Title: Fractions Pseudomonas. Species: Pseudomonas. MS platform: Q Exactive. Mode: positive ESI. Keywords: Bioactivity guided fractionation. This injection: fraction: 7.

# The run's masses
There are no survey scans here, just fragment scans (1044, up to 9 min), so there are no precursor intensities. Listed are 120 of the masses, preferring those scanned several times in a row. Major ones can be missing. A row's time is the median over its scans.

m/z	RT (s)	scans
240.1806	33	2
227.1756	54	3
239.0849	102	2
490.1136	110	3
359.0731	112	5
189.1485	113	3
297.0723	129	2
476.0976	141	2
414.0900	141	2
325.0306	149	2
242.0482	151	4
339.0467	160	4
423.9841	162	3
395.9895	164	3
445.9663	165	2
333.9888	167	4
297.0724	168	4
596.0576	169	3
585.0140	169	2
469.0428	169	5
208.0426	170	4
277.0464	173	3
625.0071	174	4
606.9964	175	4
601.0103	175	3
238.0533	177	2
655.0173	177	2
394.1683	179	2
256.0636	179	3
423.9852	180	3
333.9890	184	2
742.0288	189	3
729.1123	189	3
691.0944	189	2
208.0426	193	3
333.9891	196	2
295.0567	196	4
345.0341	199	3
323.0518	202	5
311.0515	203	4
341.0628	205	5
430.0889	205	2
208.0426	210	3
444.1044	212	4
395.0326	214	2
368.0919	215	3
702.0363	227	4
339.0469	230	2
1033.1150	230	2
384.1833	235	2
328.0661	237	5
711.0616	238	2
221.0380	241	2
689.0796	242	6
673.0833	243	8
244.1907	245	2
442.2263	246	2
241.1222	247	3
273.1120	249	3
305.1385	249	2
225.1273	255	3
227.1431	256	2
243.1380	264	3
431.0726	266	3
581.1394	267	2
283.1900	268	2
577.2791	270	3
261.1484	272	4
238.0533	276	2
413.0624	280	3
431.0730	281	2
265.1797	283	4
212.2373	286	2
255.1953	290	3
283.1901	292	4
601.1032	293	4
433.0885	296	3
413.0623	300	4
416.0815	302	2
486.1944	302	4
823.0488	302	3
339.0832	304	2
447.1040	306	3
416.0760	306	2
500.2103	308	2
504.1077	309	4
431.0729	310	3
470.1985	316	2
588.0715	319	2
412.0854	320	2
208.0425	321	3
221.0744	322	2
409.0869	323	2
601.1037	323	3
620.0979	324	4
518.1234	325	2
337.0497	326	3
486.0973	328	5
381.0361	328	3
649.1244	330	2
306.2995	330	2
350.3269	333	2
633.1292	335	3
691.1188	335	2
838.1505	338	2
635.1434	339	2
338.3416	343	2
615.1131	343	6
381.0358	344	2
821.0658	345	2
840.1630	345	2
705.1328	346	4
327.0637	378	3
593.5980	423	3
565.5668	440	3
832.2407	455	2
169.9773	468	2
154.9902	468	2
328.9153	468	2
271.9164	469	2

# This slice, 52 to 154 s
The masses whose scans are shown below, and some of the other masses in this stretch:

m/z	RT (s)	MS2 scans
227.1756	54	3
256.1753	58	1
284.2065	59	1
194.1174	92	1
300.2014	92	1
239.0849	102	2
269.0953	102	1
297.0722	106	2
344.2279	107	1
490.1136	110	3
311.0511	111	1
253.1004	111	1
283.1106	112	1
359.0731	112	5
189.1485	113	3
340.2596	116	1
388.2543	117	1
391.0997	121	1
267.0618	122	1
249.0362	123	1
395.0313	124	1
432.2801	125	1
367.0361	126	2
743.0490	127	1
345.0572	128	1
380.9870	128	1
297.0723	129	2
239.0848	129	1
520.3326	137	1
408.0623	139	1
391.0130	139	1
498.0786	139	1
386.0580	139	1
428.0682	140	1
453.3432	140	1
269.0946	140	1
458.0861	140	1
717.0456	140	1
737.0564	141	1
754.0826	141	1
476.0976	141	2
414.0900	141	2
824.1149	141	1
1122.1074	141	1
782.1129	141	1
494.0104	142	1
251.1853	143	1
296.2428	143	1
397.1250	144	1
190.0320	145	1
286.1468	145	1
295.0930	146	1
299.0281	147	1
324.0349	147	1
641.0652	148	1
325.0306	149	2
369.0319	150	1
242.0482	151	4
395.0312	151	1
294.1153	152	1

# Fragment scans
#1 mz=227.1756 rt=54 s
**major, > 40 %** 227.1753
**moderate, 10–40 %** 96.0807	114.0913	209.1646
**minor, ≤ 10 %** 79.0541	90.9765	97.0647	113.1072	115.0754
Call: Ion formula C12H23N2O2+; adduct and structure open.
Peak assignments: 96.0807: C6H10N+; 113.1072: C6H13N2+; 114.0913: C6H12NO+; 209.1646: C12H21N2O+; 227.1753: precursor

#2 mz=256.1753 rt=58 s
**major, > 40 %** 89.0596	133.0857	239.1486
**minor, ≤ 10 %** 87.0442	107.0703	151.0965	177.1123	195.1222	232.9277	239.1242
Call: Best structure, with high confidence: pentaethylene glycol, OCCOCCOCCOCCOCCO (C10H22O6, [M+NH4]+).
Ranked candidates for C10H22O6 [M+NH4]+: pentaethylene glycol, OCCOCCOCCOCCOCCO 91%; something else 9%
Peak assignments: 89.0596: C4H9O2+ (piece *CCOCCO); 133.0857: C6H13O3+ (piece *CCOCCOCCO); 151.0965: C6H15O4+ (piece *OCCOCCOCCO); 177.1123: C8H17O4+ (piece *CCOCCOCCOCCO); 239.1486: C10H23O6+

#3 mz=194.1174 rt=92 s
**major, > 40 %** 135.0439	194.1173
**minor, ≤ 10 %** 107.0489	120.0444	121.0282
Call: Ion formula C11H16NO2+; adduct and structure open.
Peak assignments: 107.0489: C7H7O+; 120.0444: C7H6NO+; 135.0439: C8H7O2+; 194.1173: precursor

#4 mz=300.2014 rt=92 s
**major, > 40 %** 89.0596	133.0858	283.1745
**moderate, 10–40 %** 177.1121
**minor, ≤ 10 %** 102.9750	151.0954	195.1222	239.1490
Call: Best structure, with high confidence: Hexaethylene glycol, OCCOCCOCCOCCOCCOCCO (C12H26O7, [M+NH4]+).
Ranked candidates for C12H26O7 [M+NH4]+: Hexaethylene glycol, OCCOCCOCCOCCOCCOCCO 95%; something else 5%
Peak assignments: 89.0596: C4H9O2+ (piece *CCOCCO); 133.0858: C6H13O3+ (piece *CCOCCOCCO); 283.1745: C12H27O7+

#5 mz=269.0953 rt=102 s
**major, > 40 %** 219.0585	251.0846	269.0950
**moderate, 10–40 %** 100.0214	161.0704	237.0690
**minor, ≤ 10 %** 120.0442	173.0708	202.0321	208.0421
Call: C12H17N2O3S+; most likely C12H16N2O3S as [M+H]+. No structure assigned.
Peak assignments: 100.0214: C4H6NS+; 120.0442: C7H6NO+; 161.0704: C9H9N2O+; 208.0421: C10H10NO2S+; 219.0585: C11H11N2OS+; 237.0690: C11H13N2O2S+; 251.0846: C12H15N2O2S+; 269.0950: precursor

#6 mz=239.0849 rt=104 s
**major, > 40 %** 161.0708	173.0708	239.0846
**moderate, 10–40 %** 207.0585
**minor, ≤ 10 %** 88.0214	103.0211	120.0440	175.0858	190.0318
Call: C11H15N2O2S+; most likely C11H14N2O2S as [M+H]+. No structure assigned.
Peak assignments: 103.0211: C4H7OS+; 161.0708: C9H9N2O+; 173.0708: C10H9N2O+; 190.0318: C10H8NOS+; 207.0585: C10H11N2OS+; 239.0846: precursor

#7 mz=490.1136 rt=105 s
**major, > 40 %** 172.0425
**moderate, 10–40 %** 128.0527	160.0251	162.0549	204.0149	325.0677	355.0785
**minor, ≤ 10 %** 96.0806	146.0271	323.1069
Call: Low-mass fragments fit 96.0806 C6H10N+.

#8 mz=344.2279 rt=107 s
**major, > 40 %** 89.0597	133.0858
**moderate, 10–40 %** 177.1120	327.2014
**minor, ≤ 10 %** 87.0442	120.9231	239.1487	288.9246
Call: Best structure, with high confidence: heptaethylene glycol, OCCOCCOCCOCCOCCOCCOCCO (C14H30O8, [M+NH4]+).
Ranked candidates for C14H30O8 [M+NH4]+: heptaethylene glycol, OCCOCCOCCOCCOCCOCCOCCO 96%; something else 4%
Peak assignments: 89.0597: C4H9O2+ (piece *CCOCCO); 133.0858: C6H13O3+ (piece *CCOCCOCCO); 177.1120: C8H17O4+ (piece *CCOCCOCCOCCO); 327.2014: C14H31O8+

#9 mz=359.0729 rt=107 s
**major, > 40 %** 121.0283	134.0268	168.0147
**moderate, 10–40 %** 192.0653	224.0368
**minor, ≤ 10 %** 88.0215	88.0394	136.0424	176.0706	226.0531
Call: C14H19N2O5S2+; most likely C14H18N2O5S2 as [M+H]+. No structure assigned.
Peak assignments: 88.0215: C3H6NS+; 88.0394: C3H6NO2+; 121.0283: C7H5O2+; 134.0268: C4H8NO2S+; 136.0424: C4H10NO2S+; 168.0147: C4H10NO2S2+; 176.0706: C10H10NO2+; 192.0653: C10H10NO3+; 224.0368: C10H10NO3S+

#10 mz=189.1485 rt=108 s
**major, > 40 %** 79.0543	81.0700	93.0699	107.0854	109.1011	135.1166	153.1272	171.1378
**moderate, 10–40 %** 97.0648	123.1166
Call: C10H21O3+; most likely C10H20O3 as [M+H]+. No structure assigned.
Peak assignments: 79.0543: C6H7+; 81.0700: C6H9+; 93.0699: C7H9+; 97.0648: C6H9O+; 107.0854: C8H11+; 109.1011: C8H13+; 123.1166: C9H15+; 135.1166: C10H15+; 153.1272: C10H17O+; 171.1378: C10H19O2+

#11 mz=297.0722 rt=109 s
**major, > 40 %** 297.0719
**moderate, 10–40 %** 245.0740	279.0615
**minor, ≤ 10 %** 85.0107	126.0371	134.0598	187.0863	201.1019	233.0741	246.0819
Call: Tentative composition C13H17N2O2S2+.
Peak assignments: 85.0107: C4H5S+; 126.0371: C6H8NS+; 134.0598: C8H8NO+; 187.0863: C11H11N2O+; 201.1019: C12H13N2O+; 233.0741: C12H13N2OS+; 245.0740: C13H13N2OS+; 279.0615: C13H15N2OS2+; 297.0719: precursor

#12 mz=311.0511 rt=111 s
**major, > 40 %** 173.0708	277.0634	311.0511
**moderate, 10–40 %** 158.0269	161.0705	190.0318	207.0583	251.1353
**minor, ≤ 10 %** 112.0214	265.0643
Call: [M+H]+ of C13H14N2O3S2; best candidate, uncertain: O=C(O)C1CSC(C2CSC(c3ccccc3O)=N2)N1.
Ranked candidates for C13H14N2O3S2 [M+H]+: O=C(O)C1CSC(C2CSC(c3ccccc3O)=N2)N1 52%; something else 48%
Peak assignments: 112.0214: C5H6NS+; 158.0269: C6H8NO2S+; 161.0705: C9H9N2O+; 173.0708: C10H9N2O+; 190.0318: C10H8NOS+; 207.0583: C10H11N2OS+; 265.0643: C12H13N2O3S+; 277.0634: C13H13N2O3S+; 311.0511: precursor

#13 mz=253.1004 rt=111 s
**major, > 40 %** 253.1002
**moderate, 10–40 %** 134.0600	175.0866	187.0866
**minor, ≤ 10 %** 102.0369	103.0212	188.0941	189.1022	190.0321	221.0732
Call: Ion formula C12H17N2O2S+; adduct and structure open.
Peak assignments: 102.0369: C4H8NS+; 103.0212: C4H7OS+; 134.0600: C8H8NO+; 175.0866: C10H11N2O+; 187.0866: C11H11N2O+; 189.1022: C11H13N2O+; 190.0321: C10H8NOS+; 221.0732: C11H13N2OS+; 253.1002: precursor

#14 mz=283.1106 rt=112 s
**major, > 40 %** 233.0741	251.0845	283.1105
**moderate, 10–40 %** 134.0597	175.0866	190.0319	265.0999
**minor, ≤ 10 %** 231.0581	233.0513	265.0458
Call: C13H19N2O3S+; most likely C13H18N2O3S as [M+H]+. No structure assigned.
Peak assignments: 134.0597: C8H8NO+; 175.0866: C10H11N2O+; 190.0319: C10H8NOS+; 231.0581: C12H11N2OS+; 233.0741: C12H13N2OS+; 251.0845: C12H15N2O2S+; 265.0999: C13H17N2O2S+; 283.1105: precursor

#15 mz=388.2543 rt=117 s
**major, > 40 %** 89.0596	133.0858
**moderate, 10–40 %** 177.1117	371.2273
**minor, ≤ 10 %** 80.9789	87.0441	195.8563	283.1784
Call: Best structure, with high confidence: Octaethylene glycol, OCCOCCOCCOCCOCCOCCOCCOCCO (C16H34O9, [M+NH4]+). Class: Organooxygen compounds.
Ranked candidates for C16H34O9 [M+NH4]+: Octaethylene glycol, OCCOCCOCCOCCOCCOCCOCCOCCO 91%; something else 9%
Peak assignments: 87.0441: C4H7O2+; 89.0596: C4H9O2+ (piece *CCOCCO); 133.0858: C6H13O3+ (piece *CCOCCOCCO); 177.1117: C8H17O4+ (piece *CCOCCOCCOCCO); 371.2273: C16H35O9+

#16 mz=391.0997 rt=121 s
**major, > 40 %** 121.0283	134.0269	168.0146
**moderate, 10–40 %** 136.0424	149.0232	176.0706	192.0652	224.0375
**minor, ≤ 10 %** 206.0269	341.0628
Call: C15H23N2O6S2+; most likely C15H22N2O6S2 as [M+H]+. No structure assigned.
Peak assignments: 121.0283: C7H5O2+; 134.0269: C4H8NO2S+; 136.0424: C4H10NO2S+; 149.0232: C8H5O3+; 168.0146: C4H10NO2S2+; 176.0706: C10H10NO2+; 192.0652: C10H10NO3+; 206.0269: C10H8NO2S+; 224.0375: C10H10NO3S+; 341.0628: C14H17N2O4S2+

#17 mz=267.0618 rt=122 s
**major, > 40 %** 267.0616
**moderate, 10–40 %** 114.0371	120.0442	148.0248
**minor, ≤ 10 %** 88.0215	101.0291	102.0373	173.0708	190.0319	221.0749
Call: C12H15N2OS2+; most likely C12H14N2OS2 as [M+H]+. No structure assigned.
Ranked candidates for C12H14N2OS2 [M+H]+: Oc1ccccc1C1=NC(C2NCCS2)CS1 (in silico) 17%; something else 83%
Peak assignments: 88.0215: C3H6NS+; 102.0373: C4H8NS+; 114.0371: C5H8NS+; 120.0442: C7H6NO+; 148.0248: C5H10NS2+; 173.0708: C10H9N2O+; 190.0319: C10H8NOS+; 221.0749: C11H13N2OS+; 267.0616: precursor

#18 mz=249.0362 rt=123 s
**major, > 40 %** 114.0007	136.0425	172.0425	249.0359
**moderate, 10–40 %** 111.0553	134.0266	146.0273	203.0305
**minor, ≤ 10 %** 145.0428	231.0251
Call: C8H13N2O3S2+; most likely C8H12N2O3S2 as [M+H]+. No structure assigned.
Peak assignments: 111.0553: C5H7N2O+; 114.0007: C4H4NOS+; 134.0266: C4H8NO2S+; 136.0425: C4H10NO2S+; 145.0428: C5H9N2OS+; 146.0273: C5H8NO2S+; 172.0425: C7H10NO2S+; 203.0305: C7H11N2OS2+; 231.0251: C8H11N2O2S2+; 249.0359: precursor

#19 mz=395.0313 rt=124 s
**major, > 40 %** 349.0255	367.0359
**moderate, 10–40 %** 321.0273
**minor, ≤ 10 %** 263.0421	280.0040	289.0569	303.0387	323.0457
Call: Candidate ion formulas, none certain: C13H16ClN2O8S+, score 0.56; C17H12N2NaO6S+, score 0.11. The first would be C13H15ClN2O8S as [M+H]+. If C13H16ClN2O8S+: assigned ions: 367.0359 C12H16ClN2O7S+, 349.0255 C12H14ClN2O6S+, 303.0387 C11H12ClN2O6+, 289.0569 C11H14ClN2O5+. Neutral losses: CO to 367.0359, CH2O2 to 349.0255.

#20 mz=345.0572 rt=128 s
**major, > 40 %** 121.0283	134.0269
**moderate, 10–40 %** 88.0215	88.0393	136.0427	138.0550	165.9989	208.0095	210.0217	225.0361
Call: Candidate ion formulas, none certain: C13H17N2O5S2+, score 0.71. The first would be C13H16N2O5S2 as [M+H]+. If C13H17N2O5S2+: assigned ions: 225.0361 C6H13N2O3S2+, 210.0217 C9H8NO3S+, 208.0095 C6H10NO3S2+, 165.9989 C4H8NO2S2+, 138.0550 C7H8NO2+, 136.0427 C4H10NO2S+, 134.0269 C4H8NO2S+, 121.0283 C7H5O2+, 88.0393 C3H6NO2+, 88.0215 C3H6NS+.

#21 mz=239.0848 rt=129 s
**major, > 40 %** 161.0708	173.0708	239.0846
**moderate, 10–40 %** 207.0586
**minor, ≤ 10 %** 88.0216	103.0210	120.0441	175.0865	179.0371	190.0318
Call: C11H15N2O2S+; most likely C11H14N2O2S as [M+H]+. No structure assigned.
Peak assignments: 161.0708: C9H9N2O+; 173.0708: C10H9N2O+; 190.0318: C10H8NOS+; 207.0586: C10H11N2OS+; 239.0846: precursor

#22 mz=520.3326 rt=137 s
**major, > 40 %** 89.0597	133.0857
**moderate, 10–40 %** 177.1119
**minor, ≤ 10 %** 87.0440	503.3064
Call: C22H46O12, seen as [M+NH4]+. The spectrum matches undecaethylene glycol, OCCOCCOCCOCCOCCOCCOCCOCCOCCOCCOCCO (MSI level 2).
Peak assignments: 87.0440: C4H7O2+; 89.0597: C4H9O2+ (piece *CCOCCO); 133.0857: C6H13O3+ (piece *CCOCCOCCO); 177.1119: C8H17O4+ (piece *CCOCCOCCOCCO); 503.3064: C22H47O12+

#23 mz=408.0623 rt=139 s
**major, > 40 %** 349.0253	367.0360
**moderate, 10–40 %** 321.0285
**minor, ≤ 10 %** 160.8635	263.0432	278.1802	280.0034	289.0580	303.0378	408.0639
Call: Candidate ion formulas, none certain: C14H19ClN3O7S+, score 0.15.

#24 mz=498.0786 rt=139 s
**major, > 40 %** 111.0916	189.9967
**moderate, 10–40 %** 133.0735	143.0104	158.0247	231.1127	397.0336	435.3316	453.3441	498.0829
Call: C18H25N3NaO6S3+; most likely C18H25N3O6S3 as [M+Na]+. No structure assigned. Another ion of the same compound would help confirm this.
Peak assignments: 111.0916: C6H11N2+; 133.0735: C6H10N2Na+; 143.0104: C7H4NaO2+; 158.0247: C4H9NNaO2S+; 189.9967: C4H9NNaO2S2+; 498.0829: precursor

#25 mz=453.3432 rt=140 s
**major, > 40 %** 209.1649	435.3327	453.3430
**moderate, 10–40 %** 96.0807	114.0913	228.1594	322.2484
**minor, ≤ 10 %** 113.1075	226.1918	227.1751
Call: Ion formula C24H45N4O4+; adduct and structure open.
Peak assignments: 96.0807: C6H10N+; 113.1075: C6H13N2+; 114.0913: C6H12NO+; 209.1649: C12H21N2O+; 226.1918: C12H24N3O+; 227.1751: C12H23N2O2+; 228.1594: C12H22NO3+; 322.2484: C18H32N3O2+; 435.3327: C24H43N4O3+; 453.3430: precursor

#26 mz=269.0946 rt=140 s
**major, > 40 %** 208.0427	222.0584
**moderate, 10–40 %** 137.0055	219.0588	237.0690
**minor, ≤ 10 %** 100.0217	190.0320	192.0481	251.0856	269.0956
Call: C12H17N2O3S+; most likely C12H16N2O3S as [M+H]+. No structure assigned.
Peak assignments: 100.0217: C4H6NS+; 137.0055: C7H5OS+; 192.0481: C10H10NOS+; 208.0427: C10H10NO2S+; 219.0588: C11H11N2OS+; 222.0584: C11H12NO2S+; 237.0690: C11H13N2O2S+; 269.0956: precursor

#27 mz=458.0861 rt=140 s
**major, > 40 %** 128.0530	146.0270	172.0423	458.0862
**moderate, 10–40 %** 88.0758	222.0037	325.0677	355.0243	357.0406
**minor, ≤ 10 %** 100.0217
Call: Tentative composition C18H24N3O5S3+. Another ion of the same compound would help confirm this.
Peak assignments: 88.0758: C4H10NO+; 100.0217: C4H6NS+; 128.0530: C6H10NS+; 146.0270: C5H8NO2S+; 172.0423: C7H10NO2S+; 222.0037: C10H8NOS2+; 325.0677: C14H17N2O3S2+; 355.0243: C14H15N2O3S3+; 357.0406: C14H17N2O3S3+; 458.0862: precursor

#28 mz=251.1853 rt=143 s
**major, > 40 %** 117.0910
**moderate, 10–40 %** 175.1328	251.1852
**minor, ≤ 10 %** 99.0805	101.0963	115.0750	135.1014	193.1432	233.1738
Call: Ion formula C12H27O5+; adduct and structure open.
Peak assignments: 99.0805: C6H11O+; 117.0910: C6H13O2+; 135.1014: C6H15O3+; 175.1328: C9H19O3+; 251.1852: precursor

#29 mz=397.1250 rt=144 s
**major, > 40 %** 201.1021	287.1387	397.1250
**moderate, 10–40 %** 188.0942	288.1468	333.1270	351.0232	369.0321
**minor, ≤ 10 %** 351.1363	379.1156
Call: Candidate ion formulas, none certain: C18H25N2O4S2+, score 0.37.

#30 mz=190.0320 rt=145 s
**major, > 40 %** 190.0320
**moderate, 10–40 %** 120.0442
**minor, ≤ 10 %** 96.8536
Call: Ion formula C10H8NOS+; adduct and structure open. Possibly formed in the source.
Peak assignments: 120.0442: C7H6NO+; 190.0320: precursor

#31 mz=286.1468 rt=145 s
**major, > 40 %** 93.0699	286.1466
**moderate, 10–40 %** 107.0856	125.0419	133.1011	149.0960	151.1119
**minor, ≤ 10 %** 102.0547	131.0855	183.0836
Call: Tentative composition C14H24NO3S+.
Peak assignments: 93.0699: C7H9+; 102.0547: C4H8NO2+; 107.0856: C8H11+; 125.0419: C7H9S+; 131.0855: C10H11+; 133.1011: C10H13+; 149.0960: C10H13O+; 151.1119: C10H15O+; 183.0836: C10H15OS+; 286.1466: precursor

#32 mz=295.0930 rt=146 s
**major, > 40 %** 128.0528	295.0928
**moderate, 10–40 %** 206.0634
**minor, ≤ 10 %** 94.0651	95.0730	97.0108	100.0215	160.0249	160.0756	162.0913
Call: C14H19N2OS2+; most likely C14H18N2OS2 as [M+H]+. No structure assigned.
Peak assignments: 94.0651: C6H8N+; 97.0108: C5H5S+; 100.0215: C4H6NS+; 128.0528: C6H10NS+; 160.0249: C6H10NS2+; 160.0756: C10H10NO+; 162.0913: C10H12NO+; 206.0634: C11H12NOS+; 295.0928: precursor

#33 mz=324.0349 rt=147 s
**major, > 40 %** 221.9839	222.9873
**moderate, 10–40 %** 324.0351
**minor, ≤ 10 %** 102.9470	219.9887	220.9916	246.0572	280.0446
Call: Reads as inorganic or metal-containing ion.

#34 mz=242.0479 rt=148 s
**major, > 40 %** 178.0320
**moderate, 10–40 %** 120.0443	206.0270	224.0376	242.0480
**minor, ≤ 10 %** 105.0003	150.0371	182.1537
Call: C10H12NO4S+; most likely C10H11NO4S as [M+H]+. No structure assigned.
Ranked candidates for C10H11NO4S [M+H]+: O=C(O)c1ccccc1NC(CS)C(=O)O (in silico) 8%; Oc1ccccc1C1=NC(O)(C(O)O)CS1 (in silico) 4%; something else 88%
Peak assignments: 120.0443: C7H6NO+; 178.0320: C9H8NOS+; 206.0270: C10H8NO2S+; 224.0376: C10H10NO3S+; 242.0480: precursor

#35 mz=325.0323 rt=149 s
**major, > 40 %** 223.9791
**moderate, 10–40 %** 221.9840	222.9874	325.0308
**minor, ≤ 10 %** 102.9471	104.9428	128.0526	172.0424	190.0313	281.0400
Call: Reads as inorganic or metal-containing ion.

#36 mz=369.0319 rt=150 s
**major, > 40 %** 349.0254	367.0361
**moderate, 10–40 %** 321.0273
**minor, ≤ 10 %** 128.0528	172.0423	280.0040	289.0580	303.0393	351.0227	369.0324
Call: Neutral losses: HF to 349.0254, CH4S to 321.0273.

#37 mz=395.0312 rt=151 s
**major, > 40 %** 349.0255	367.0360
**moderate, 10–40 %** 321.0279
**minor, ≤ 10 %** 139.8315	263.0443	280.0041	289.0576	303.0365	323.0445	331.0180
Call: Candidate ion formulas, none certain: C13H16ClN2O8S+, score 0.27. Neutral losses: CO to 367.0360, CH2O2 to 349.0255.

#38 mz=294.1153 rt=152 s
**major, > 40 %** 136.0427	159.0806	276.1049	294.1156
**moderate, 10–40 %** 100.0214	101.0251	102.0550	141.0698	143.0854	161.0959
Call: C15H20NO3S+; most likely C15H19NO3S as [M+H]+. No structure assigned.
Peak assignments: 100.0214: C4H6NS+; 102.0550: C4H8NO2+; 136.0427: C4H10NO2S+; 141.0698: C11H9+; 143.0854: C11H11+; 159.0806: C11H11O+; 161.0959: C11H13O+; 276.1049: C15H18NO2S+; 294.1156: precursor

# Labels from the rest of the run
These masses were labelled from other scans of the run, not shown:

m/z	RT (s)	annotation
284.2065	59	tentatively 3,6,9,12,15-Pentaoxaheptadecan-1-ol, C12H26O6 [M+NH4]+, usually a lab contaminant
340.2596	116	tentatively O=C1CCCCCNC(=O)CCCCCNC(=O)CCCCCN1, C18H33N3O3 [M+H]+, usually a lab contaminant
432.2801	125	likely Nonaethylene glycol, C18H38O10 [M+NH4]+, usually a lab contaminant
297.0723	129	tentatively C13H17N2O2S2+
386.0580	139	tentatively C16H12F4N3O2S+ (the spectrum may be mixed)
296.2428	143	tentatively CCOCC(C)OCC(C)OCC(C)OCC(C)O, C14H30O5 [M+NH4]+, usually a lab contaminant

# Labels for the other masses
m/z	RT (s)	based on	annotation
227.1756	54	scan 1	C12H23N2O2+
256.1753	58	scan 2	pentaethylene glycol, C10H22O6 [M+NH4]+, usually a lab contaminant
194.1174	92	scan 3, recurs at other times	C11H16NO2+ (perhaps background, or a peak's tail)
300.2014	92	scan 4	Hexaethylene glycol, C12H26O7 [M+NH4]+, usually a lab contaminant
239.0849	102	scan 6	probably C11H14N2O2S [M+H]+
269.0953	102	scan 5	probably C12H16N2O3S [M+H]+
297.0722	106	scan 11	tentatively C13H17N2O2S2+
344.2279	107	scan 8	heptaethylene glycol, C14H30O8 [M+NH4]+, usually a lab contaminant
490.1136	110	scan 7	unknown
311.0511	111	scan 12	tentatively O=C(O)C1CSC(C2CSC(c3ccccc3O)=N2)N1, C13H14N2O3S2 [M+H]+
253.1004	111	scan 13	C12H17N2O2S+
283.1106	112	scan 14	probably C13H18N2O3S [M+H]+
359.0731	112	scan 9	probably C14H18N2O5S2 [M+H]+
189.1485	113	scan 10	probably C10H20O3 [M+H]+
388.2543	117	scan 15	Octaethylene glycol, C16H34O9 [M+NH4]+, usually a lab contaminant
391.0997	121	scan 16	probably C15H22N2O6S2 [M+H]+
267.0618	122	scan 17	probably C12H14N2OS2 [M+H]+
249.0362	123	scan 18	probably C8H12N2O3S2 [M+H]+
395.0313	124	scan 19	unknown
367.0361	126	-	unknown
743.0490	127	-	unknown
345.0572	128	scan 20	unknown
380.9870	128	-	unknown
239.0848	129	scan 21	probably C11H14N2O2S [M+H]+
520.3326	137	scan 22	putatively undecaethylene glycol, C22H46O12 [M+NH4]+, usually a lab contaminant
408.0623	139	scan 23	unknown
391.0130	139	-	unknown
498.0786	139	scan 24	probably C18H25N3O6S3 [M+Na]+
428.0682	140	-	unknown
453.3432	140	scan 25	C24H45N4O4+
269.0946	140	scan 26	probably C12H16N2O3S [M+H]+
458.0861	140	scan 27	tentatively C18H24N3O5S3+
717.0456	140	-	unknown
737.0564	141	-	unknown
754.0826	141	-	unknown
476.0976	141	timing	probably [M+H]+ of the molecule that gives 498.0786 (C18H25N3O6S3)
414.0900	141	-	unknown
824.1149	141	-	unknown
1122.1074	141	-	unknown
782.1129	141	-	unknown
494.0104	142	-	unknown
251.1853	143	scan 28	C12H27O5+
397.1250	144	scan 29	unknown
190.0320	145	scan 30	probably C10H8NOS+
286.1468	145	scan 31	tentatively C14H24NO3S+
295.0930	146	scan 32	probably C14H18N2OS2 [M+H]+
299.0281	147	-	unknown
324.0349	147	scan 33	probably an inorganic or metal-containing ion
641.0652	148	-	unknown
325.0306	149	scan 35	probably an inorganic or metal-containing ion
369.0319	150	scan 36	unknown
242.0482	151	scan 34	probably C10H11NO4S [M+H]+
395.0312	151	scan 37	unknown
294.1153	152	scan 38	probably C15H19NO3S [M+H]+

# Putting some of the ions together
- At 139 s, 2 masses probably come from one molecule, C18H25N3O6S3: 498.0786 [M+Na]+ and 476.0976 [M+H]+.